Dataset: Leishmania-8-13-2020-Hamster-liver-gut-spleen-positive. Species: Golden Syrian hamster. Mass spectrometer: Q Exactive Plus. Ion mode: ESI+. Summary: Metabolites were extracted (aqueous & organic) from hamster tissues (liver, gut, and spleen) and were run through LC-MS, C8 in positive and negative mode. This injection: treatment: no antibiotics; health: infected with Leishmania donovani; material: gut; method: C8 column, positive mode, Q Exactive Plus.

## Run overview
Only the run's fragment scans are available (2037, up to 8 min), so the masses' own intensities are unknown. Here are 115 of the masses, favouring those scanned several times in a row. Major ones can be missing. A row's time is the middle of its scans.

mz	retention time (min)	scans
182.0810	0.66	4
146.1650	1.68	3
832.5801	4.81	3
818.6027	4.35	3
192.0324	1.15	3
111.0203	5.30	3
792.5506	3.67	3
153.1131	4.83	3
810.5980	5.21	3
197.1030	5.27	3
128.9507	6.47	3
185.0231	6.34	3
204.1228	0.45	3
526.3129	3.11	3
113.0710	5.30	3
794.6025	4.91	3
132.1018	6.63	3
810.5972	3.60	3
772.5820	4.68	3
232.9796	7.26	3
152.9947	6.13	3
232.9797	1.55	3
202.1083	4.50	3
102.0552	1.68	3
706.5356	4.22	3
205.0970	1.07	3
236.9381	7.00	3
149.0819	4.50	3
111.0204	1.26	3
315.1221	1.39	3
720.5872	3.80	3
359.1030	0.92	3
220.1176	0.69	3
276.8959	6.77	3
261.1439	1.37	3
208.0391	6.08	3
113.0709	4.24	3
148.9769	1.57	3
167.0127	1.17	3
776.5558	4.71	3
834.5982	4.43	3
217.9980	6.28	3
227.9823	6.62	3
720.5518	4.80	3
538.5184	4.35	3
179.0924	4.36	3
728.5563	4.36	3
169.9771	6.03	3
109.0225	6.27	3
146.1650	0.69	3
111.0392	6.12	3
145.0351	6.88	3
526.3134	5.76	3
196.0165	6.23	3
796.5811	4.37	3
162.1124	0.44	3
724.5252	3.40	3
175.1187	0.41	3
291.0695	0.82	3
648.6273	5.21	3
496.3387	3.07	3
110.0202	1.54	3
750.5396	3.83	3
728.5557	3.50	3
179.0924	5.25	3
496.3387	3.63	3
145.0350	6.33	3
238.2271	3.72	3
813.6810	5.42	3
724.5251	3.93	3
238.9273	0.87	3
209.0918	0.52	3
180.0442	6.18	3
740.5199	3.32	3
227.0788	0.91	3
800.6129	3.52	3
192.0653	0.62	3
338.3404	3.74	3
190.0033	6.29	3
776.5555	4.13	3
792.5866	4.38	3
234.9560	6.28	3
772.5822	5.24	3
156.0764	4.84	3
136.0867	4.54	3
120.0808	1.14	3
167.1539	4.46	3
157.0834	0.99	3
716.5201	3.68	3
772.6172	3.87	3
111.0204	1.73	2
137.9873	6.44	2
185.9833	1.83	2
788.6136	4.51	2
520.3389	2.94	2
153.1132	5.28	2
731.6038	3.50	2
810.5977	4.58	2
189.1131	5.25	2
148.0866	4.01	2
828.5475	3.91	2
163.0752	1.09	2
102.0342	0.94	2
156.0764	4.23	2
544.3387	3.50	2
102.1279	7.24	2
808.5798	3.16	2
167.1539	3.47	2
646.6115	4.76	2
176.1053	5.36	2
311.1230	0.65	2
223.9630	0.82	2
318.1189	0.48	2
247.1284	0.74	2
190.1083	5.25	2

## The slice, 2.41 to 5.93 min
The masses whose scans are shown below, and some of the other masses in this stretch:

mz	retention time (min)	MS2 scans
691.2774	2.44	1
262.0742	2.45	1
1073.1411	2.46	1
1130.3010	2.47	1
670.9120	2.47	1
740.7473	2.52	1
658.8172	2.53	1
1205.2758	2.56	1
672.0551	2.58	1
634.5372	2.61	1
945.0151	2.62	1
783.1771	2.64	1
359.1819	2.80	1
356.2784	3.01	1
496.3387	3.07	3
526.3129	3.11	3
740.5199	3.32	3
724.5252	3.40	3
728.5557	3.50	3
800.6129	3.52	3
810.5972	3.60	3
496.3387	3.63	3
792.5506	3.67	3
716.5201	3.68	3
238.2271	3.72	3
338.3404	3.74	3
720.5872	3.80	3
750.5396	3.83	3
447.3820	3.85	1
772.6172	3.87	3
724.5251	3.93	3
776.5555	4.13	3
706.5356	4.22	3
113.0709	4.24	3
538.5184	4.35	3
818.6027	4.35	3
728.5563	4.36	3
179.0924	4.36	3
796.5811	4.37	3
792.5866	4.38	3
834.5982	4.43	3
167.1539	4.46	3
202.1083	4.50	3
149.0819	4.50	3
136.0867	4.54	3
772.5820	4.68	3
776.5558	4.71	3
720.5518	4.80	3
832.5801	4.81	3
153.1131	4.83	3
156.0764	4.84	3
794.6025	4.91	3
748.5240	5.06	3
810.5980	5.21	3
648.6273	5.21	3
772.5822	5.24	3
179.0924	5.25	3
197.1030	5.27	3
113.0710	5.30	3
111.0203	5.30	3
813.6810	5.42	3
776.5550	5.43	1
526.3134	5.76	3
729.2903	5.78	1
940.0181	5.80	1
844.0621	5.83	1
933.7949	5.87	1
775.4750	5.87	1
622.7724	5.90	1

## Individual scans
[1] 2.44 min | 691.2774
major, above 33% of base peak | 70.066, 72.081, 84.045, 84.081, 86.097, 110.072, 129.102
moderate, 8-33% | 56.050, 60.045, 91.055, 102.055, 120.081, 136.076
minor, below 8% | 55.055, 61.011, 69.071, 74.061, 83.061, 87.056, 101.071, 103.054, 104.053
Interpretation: Small ions: 120.081 C8H10N+, 110.072 C5H8N3+, 102.055 C4H8NO2+, 91.055 C7H7+, 86.097 C5H12N+, 84.081 C5H10N+, 84.045 C4H6NO+, 83.061 C4H7N2+, 74.061 C3H8NO+, 72.081 C4H10N+, 70.066 C4H8N+, 60.045 C2H6NO+, 56.050 C3H6N+, 55.055 C4H7+. No formula scored well. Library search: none.

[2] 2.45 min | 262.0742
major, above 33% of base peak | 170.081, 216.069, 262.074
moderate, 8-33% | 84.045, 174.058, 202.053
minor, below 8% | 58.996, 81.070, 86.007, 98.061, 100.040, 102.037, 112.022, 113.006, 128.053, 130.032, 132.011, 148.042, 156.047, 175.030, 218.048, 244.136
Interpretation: Best ion formula, uncertain: C10H16NO5S+. Estimated probability 0.75.
Peaks:
  58.996 C2H3S+
  81.070 C6H9+
  84.045 C4H6NO+
  86.007 C3H4NS+
  98.061 C5H8NO+
  102.037 C4H8NS+
  128.053 C6H10NS+
  130.032 C5H8NOS+
  148.042 C5H10NO2S+
  170.081 C8H12NO3+
  174.058 C7H12NO2S+
  202.053 C8H12NO3S+
  216.069 C9H14NO3S+
  218.048 C8H12NO4S+
  262.074 precursor

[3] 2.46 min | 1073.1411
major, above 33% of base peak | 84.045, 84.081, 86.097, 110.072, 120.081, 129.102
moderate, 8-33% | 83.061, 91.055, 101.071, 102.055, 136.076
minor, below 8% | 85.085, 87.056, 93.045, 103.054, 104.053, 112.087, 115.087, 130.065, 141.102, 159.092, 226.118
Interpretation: Small ions: 159.092 C10H11N2+, 130.065 C9H8N+, 120.081 C8H10N+, 115.087 C5H11N2O+, 112.087 C5H10N3+, 110.072 C5H8N3+, 103.054 C8H7+, 102.055 C4H8NO2+, 101.071 C4H9N2O+, 93.045 C5H5N2+, 91.055 C7H7+, 87.056 C3H7N2O+, 86.097 C5H12N+, 84.081 C5H10N+, 84.045 C4H6NO+, 83.061 C4H7N2+. No formula scored well. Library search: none.

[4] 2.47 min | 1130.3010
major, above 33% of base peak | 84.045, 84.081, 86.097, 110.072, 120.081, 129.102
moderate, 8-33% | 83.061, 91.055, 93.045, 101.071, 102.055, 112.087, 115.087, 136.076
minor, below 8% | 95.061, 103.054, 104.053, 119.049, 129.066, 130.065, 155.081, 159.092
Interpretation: Small ions: 159.092 C10H11N2+, 130.065 C9H8N+, 129.066 C5H9N2O2+, 120.081 C8H10N+, 115.087 C5H11N2O+, 110.072 C5H8N3+, 103.054 C8H7+, 102.055 C4H8NO2+, 101.071 C4H9N2O+, 95.061 C5H7N2+, 93.045 C5H5N2+, 91.055 C7H7+, 86.097 C5H12N+, 84.081 C5H10N+, 84.045 C4H6NO+, 83.061 C4H7N2+. No formula scored well. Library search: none.

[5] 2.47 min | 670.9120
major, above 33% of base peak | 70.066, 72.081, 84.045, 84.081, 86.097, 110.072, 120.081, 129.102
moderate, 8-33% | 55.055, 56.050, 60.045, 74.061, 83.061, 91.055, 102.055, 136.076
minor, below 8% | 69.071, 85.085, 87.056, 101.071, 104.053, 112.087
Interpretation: Small ions: 120.081 C8H10N+, 110.072 C5H8N3+, 102.055 C4H8NO2+, 101.071 C4H9N2O+, 91.055 C7H7+, 87.056 C3H7N2O+, 86.097 C5H12N+, 84.081 C5H10N+, 84.045 C4H6NO+, 83.061 C4H7N2+, 74.061 C3H8NO+, 72.081 C4H10N+, 70.066 C4H8N+, 69.071 C5H9+, 60.045 C2H6NO+, 56.050 C3H6N+, 55.055 C4H7+. No formula scored well. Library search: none.

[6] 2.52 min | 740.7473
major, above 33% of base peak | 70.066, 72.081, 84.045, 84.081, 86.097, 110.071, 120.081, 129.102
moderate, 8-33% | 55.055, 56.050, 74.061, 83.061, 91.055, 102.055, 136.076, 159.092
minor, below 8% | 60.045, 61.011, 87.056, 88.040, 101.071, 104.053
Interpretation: Ranked ion formulas (unconfirmed): C47H98NO4+ 0.71. Under C47H98NO4+: assigned product ions: 91.055 C7H7+, 55.055 C4H7+. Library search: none.

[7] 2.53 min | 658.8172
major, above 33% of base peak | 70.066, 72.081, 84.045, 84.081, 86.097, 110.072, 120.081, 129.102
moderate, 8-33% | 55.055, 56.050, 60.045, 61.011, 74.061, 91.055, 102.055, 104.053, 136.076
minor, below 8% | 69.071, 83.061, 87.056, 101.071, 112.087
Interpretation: Small ions: 120.081 C8H10N+, 112.087 C5H10N3+, 110.072 C5H8N3+, 102.055 C4H8NO2+, 101.071 C4H9N2O+, 91.055 C7H7+, 87.056 C3H7N2O+, 86.097 C5H12N+, 84.081 C5H10N+, 84.045 C4H6NO+, 83.061 C4H7N2+, 74.061 C3H8NO+, 72.081 C4H10N+, 70.066 C4H8N+, 69.071 C5H9+, 60.045 C2H6NO+, 56.050 C3H6N+, 55.055 C4H7+. No formula scored well. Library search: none.

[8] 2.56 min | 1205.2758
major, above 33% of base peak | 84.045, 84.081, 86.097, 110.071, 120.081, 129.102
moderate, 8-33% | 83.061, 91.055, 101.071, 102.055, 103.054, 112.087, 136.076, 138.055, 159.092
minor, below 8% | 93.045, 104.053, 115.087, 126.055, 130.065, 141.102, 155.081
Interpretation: Small ions: 159.092 C10H11N2+, 130.065 C9H8N+, 120.081 C8H10N+, 115.087 C5H11N2O+, 110.071 C5H8N3+, 103.054 C8H7+, 102.055 C4H8NO2+, 101.071 C4H9N2O+, 93.045 C5H5N2+, 91.055 C7H7+, 86.097 C5H12N+, 84.081 C5H10N+, 84.045 C4H6NO+, 83.061 C4H7N2+. No formula scored well. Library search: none.

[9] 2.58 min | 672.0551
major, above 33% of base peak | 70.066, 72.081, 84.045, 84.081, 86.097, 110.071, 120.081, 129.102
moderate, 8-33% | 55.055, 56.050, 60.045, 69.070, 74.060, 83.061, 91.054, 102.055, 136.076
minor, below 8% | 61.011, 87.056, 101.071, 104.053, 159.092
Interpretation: Small ions: 159.092 C10H11N2+, 120.081 C8H10N+, 110.071 C5H8N3+, 102.055 C4H8NO2+, 101.071 C4H9N2O+, 91.054 C7H7+, 87.056 C3H7N2O+, 86.097 C5H12N+, 84.081 C5H10N+, 84.045 C4H6NO+, 83.061 C4H7N2+, 74.060 C3H8NO+, 72.081 C4H10N+, 70.066 C4H8N+, 69.070 C5H9+, 60.045 C2H6NO+, 56.050 C3H6N+, 55.055 C4H7+. No formula scored well. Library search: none.

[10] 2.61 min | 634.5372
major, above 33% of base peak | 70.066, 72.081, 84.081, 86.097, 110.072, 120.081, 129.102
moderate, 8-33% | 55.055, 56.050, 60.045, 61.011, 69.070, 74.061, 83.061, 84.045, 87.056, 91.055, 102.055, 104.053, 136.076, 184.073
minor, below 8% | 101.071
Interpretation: Small ions: 120.081 C8H10N+, 110.072 C5H8N3+, 102.055 C4H8NO2+, 101.071 C4H9N2O+, 91.055 C7H7+, 87.056 C3H7N2O+, 86.097 C5H12N+, 84.081 C5H10N+, 84.045 C4H6NO+, 83.061 C4H7N2+, 74.061 C3H8NO+, 72.081 C4H10N+, 70.066 C4H8N+, 69.070 C5H9+, 60.045 C2H6NO+, 56.050 C3H6N+, 55.055 C4H7+. No formula scored well. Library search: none.

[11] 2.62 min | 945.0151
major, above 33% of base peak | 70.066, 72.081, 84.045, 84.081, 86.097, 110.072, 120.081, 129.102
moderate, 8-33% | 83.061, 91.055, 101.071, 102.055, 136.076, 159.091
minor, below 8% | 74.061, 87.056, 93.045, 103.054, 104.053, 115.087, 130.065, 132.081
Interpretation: Small ions: 159.091 C10H11N2+, 132.081 C9H10N+, 130.065 C9H8N+, 120.081 C8H10N+, 115.087 C5H11N2O+, 110.072 C5H8N3+, 103.054 C8H7+, 102.055 C4H8NO2+, 101.071 C4H9N2O+, 93.045 C5H5N2+, 91.055 C7H7+, 87.056 C3H7N2O+, 86.097 C5H12N+, 84.081 C5H10N+, 84.045 C4H6NO+, 83.061 C4H7N2+, 74.061 C3H8NO+, 72.081 C4H10N+, 70.066 C4H8N+. No formula scored well. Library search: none.

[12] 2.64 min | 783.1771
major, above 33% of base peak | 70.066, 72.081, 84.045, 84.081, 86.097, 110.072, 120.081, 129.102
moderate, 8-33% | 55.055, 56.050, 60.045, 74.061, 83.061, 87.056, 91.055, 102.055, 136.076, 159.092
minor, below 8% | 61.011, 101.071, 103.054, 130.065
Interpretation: Small ions: 159.092 C10H11N2+, 130.065 C9H8N+, 120.081 C8H10N+, 110.072 C5H8N3+, 103.054 C8H7+, 102.055 C4H8NO2+, 101.071 C4H9N2O+, 91.055 C7H7+, 87.056 C3H7N2O+, 86.097 C5H12N+, 84.081 C5H10N+, 84.045 C4H6NO+, 83.061 C4H7N2+, 74.061 C3H8NO+, 72.081 C4H10N+, 70.066 C4H8N+, 60.045 C2H6NO+, 56.050 C3H6N+, 55.055 C4H7+. No formula scored well. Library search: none.

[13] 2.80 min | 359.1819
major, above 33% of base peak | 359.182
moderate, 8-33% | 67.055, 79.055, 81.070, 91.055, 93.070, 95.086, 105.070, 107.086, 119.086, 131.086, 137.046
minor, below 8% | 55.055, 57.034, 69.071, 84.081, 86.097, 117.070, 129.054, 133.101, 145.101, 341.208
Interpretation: Small ions: 145.101 C11H13+, 133.101 C10H13+, 131.086 C10H11+, 119.086 C9H11+, 117.070 C9H9+, 107.086 C8H11+, 105.070 C8H9+, 95.086 C7H11+, 93.070 C7H9+, 91.055 C7H7+, 86.097 C5H12N+, 84.081 C5H10N+, 81.070 C6H9+, 79.055 C6H7+, 69.071 C5H9+, 67.055 C5H7+, 57.034 C3H5O+, 55.055 C4H7+. No formula scored well. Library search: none.

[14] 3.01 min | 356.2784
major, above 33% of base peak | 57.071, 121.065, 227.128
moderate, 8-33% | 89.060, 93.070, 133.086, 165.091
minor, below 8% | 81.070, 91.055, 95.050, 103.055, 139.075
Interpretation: [M+NH4]+ of C20H34O4, probably CC(C)(C)CC(C)(C)c1ccc(OCCOCCOCCO)cc1. Estimated probability 0.73. Likely class: Benzene and substituted derivatives.
Peaks:
  57.071 C4H9+ (piece *C(C)(C)C)
  91.055 C7H7+
  93.070 C7H9+
  121.065 C8H9O+
  165.091 C10H13O2+
  227.128 C12H19O4+ (piece *c1ccc(OCCOCCOCCO)cc1)
Structure candidates for C20H34O4 [M+NH4]+, most likely first:
  CC(C)(C)CC(C)(C)c1ccc(OCCOCCOCCO)cc1 0.73
  something else 0.27

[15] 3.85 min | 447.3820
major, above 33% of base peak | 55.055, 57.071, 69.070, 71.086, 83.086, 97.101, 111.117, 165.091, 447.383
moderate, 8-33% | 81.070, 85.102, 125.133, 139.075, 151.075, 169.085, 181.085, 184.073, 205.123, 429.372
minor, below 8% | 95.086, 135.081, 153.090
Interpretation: Composition C29H51O3+; not identified further. This scan alone may not settle the call. Estimated probability 0.94.
Peaks:
  55.055 C4H7+
  57.071 C4H9+
  69.070 C5H9+
  71.086 C5H11+
  81.070 C6H9+
  83.086 C6H11+
  85.102 C6H13+
  95.086 C7H11+
  97.101 C7H13+
  111.117 C8H15+
  125.133 C9H17+
  135.081 C9H11O+
  139.075 C8H11O2+
  151.075 C9H11O2+
  165.091 C10H13O2+
  205.123 C13H17O2+
  429.372 C29H49O2+
  447.383 precursor
Structure candidates for C29H50O3 [M+H]+, most likely first:
  Tocopherylquinone, CC1=C(C)C(=O)C(CCC(C)(O)CCCC(C)CCCC(C)CCCC(C)C)=C(C)C1=O 0.29
  Cc1c(O)c(C)c2c(c1CO)OC(C)(CCCC(C)CCCC(C)CCCC(C)C)CC2 0.13
  CC1=C(C)C2(O)OC(C)(CCCC(C)CCCC(C)CCCC(C)C)CCC2=C(C)C1=O 0.08
  CC1=C(C)C2=C(CCC(C)(CCCC(C)CCCC(C)CCCC(C)C)O2)C(C)(O)C1=O 0.06
  Cc1c(C)c2c(c(C)c1OO)CCC(C)(CCCC(C)CCCC(C)CCCC(C)C)O2 0.05
  something else 0.39

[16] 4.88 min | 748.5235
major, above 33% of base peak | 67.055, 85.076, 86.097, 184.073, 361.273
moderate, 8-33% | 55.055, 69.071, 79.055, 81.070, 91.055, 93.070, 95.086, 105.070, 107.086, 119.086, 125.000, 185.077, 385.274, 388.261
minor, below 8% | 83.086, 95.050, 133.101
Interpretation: Composition C43H75NO7P+; not identified further. Estimated probability 0.90. Likely class: Glycerophospholipids. This scan alone may not settle the call.
Peaks:
  55.055 C4H7+
  67.055 C5H7+
  69.071 C5H9+
  79.055 C6H7+
  81.070 C6H9+
  83.086 C6H11+
  86.097 C5H12N+
  91.055 C7H7+
  93.070 C7H9+
  95.050 C6H7O+
  95.086 C7H11+
  105.070 C8H9+
  107.086 C8H11+
  119.086 C9H11+
  125.000 C2H6O4P+
  133.101 C10H13+
  184.073 C5H15NO4P+
  361.273 C23H37O3+
  388.261 C20H39NO4P+

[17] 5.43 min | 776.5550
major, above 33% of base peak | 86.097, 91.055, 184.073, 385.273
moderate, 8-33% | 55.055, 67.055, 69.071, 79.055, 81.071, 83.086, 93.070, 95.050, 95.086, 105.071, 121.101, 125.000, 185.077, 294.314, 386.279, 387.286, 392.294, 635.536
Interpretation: Best ion formula, uncertain: C45H79NO7P+. Estimated probability 0.85. Likely class: Glycerophospholipids.
Peaks:
  55.055 C4H7+
  67.055 C5H7+
  69.071 C5H9+
  79.055 C6H7+
  81.071 C6H9+
  83.086 C6H11+
  86.097 C5H12N+
  91.055 C7H7+
  93.070 C7H9+
  95.050 C6H7O+
  95.086 C7H11+
  105.071 C8H9+
  121.101 C9H13+
  125.000 C2H6O4P+
  184.073 C5H15NO4P+
  392.294 C20H43NO4P+

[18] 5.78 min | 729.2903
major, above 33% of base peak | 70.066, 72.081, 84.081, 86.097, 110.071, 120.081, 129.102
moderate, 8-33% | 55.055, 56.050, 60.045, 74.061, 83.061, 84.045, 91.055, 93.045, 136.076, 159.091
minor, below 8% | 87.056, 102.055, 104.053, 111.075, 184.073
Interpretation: Small ions: 159.091 C10H11N2+, 120.081 C8H10N+, 110.071 C5H8N3+, 102.055 C4H8NO2+, 93.045 C5H5N2+, 91.055 C7H7+, 87.056 C3H7N2O+, 86.097 C5H12N+, 84.081 C5H10N+, 84.045 C4H6NO+, 83.061 C4H7N2+, 74.061 C3H8NO+, 72.081 C4H10N+, 70.066 C4H8N+, 60.045 C2H6NO+, 56.050 C3H6N+, 55.055 C4H7+. No formula scored well. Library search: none.

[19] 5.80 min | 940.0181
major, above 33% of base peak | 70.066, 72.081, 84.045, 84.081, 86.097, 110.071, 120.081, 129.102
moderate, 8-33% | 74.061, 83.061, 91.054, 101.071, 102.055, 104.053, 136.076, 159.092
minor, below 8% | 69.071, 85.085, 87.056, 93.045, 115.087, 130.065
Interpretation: Small ions: 159.092 C10H11N2+, 130.065 C9H8N+, 120.081 C8H10N+, 115.087 C5H11N2O+, 110.071 C5H8N3+, 102.055 C4H8NO2+, 101.071 C4H9N2O+, 93.045 C5H5N2+, 91.054 C7H7+, 87.056 C3H7N2O+, 86.097 C5H12N+, 84.081 C5H10N+, 84.045 C4H6NO+, 83.061 C4H7N2+, 74.061 C3H8NO+, 72.081 C4H10N+, 70.066 C4H8N+, 69.071 C5H9+. No formula scored well. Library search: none.

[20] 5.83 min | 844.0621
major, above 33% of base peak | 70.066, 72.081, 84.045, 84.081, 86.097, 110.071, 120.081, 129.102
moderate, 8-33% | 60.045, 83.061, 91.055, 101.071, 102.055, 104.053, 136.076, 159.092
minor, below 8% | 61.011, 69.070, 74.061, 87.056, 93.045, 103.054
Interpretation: Small ions: 159.092 C10H11N2+, 120.081 C8H10N+, 110.071 C5H8N3+, 103.054 C8H7+, 102.055 C4H8NO2+, 101.071 C4H9N2O+, 93.045 C5H5N2+, 91.055 C7H7+, 87.056 C3H7N2O+, 86.097 C5H12N+, 84.081 C5H10N+, 84.045 C4H6NO+, 83.061 C4H7N2+, 74.061 C3H8NO+, 72.081 C4H10N+, 70.066 C4H8N+, 69.070 C5H9+, 60.045 C2H6NO+. No formula scored well. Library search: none.

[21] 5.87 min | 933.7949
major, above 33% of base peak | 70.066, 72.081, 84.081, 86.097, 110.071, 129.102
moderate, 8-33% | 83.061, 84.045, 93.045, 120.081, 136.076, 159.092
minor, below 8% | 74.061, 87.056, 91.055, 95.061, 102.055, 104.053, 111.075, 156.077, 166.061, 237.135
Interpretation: Small ions: 159.092 C10H11N2+, 120.081 C8H10N+, 110.071 C5H8N3+, 102.055 C4H8NO2+, 95.061 C5H7N2+, 93.045 C5H5N2+, 91.055 C7H7+, 87.056 C3H7N2O+, 86.097 C5H12N+, 84.081 C5H10N+, 84.045 C4H6NO+, 83.061 C4H7N2+, 74.061 C3H8NO+, 72.081 C4H10N+, 70.066 C4H8N+. No formula scored well. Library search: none.

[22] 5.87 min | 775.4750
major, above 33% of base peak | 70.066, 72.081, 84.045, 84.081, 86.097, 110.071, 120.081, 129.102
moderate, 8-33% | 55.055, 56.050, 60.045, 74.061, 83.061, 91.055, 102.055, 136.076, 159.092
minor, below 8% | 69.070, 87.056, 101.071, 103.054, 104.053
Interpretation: Small ions: 159.092 C10H11N2+, 120.081 C8H10N+, 110.071 C5H8N3+, 103.054 C8H7+, 102.055 C4H8NO2+, 101.071 C4H9N2O+, 91.055 C7H7+, 87.056 C3H7N2O+, 86.097 C5H12N+, 84.081 C5H10N+, 84.045 C4H6NO+, 83.061 C4H7N2+, 74.061 C3H8NO+, 72.081 C4H10N+, 70.066 C4H8N+, 69.070 C5H9+, 60.045 C2H6NO+, 56.050 C3H6N+, 55.055 C4H7+. No formula scored well. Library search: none.

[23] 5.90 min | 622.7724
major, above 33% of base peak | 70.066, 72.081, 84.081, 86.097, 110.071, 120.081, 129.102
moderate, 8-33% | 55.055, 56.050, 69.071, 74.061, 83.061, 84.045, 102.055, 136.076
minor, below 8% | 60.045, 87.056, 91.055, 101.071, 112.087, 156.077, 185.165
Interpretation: Small ions: 156.077 C6H10N3O2+, 120.081 C8H10N+, 112.087 C5H10N3+, 110.071 C5H8N3+, 102.055 C4H8NO2+, 101.071 C4H9N2O+, 91.055 C7H7+, 87.056 C3H7N2O+, 86.097 C5H12N+, 84.081 C5H10N+, 84.045 C4H6NO+, 83.061 C4H7N2+, 74.061 C3H8NO+, 72.081 C4H10N+, 70.066 C4H8N+, 69.071 C5H9+, 60.045 C2H6NO+, 56.050 C3H6N+, 55.055 C4H7+. No formula scored well. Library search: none.

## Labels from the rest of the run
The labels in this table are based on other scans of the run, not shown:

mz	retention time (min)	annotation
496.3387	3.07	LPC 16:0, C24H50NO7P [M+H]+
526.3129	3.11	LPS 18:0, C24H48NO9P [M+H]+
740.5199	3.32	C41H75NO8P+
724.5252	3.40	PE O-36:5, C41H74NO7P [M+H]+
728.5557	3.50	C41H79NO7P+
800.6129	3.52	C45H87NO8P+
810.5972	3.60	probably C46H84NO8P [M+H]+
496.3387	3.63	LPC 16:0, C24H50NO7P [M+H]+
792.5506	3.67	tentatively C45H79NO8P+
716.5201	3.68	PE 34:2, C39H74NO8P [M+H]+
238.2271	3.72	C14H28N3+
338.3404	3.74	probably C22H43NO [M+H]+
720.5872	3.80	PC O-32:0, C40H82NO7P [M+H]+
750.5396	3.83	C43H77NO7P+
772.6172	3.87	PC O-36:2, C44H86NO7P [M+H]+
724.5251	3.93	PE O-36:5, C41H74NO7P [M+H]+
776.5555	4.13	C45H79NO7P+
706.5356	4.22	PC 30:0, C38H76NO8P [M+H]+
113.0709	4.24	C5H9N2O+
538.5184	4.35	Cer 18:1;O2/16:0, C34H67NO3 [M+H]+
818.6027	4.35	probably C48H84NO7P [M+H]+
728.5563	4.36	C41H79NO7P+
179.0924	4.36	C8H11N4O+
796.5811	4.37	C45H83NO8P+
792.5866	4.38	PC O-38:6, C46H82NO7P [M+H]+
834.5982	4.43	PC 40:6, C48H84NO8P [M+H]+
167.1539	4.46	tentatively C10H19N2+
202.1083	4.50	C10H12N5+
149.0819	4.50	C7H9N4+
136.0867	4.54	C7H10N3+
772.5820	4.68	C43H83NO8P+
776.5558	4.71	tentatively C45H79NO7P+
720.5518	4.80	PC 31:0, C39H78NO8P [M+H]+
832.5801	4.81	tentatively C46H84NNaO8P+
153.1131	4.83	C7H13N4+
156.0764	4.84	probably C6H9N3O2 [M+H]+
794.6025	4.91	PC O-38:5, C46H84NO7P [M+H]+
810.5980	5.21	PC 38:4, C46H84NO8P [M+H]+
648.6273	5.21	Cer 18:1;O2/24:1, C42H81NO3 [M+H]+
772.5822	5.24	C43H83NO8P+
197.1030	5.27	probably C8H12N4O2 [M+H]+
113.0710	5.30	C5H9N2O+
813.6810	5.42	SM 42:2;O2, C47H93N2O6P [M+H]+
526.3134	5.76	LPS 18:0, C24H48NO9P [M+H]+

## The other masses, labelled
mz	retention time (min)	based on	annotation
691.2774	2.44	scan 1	unknown
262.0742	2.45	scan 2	tentatively C10H16NO5S+
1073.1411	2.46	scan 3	unknown
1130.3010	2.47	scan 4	unknown
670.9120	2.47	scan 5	unknown
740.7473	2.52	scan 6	unknown
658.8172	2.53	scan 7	unknown
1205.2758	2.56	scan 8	unknown
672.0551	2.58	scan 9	unknown
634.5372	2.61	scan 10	unknown
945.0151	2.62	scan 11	unknown
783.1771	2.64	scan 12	unknown
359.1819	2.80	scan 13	unknown
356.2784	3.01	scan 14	likely CC(C)(C)CC(C)(C)c1ccc(OCCOCCOCCO)cc1, C20H34O4 [M+NH4]+, usually a lab contaminant
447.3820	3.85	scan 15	probably C29H51O3+
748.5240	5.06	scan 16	probably C43H75NO7P+
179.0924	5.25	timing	probably [M+H-H2O]+ of the molecule that gives 197.1030 (C8H12N4O2)
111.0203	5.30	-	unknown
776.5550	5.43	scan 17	tentatively C45H79NO7P+
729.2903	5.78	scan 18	unknown
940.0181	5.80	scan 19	unknown
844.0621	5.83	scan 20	unknown
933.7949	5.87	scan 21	unknown
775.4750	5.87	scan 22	unknown
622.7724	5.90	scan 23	unknown

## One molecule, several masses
- At 5.27 min, 2 masses probably come from one molecule, C8H12N4O2: 197.1030 [M+H]+ and 179.0924 [M+H-H2O]+.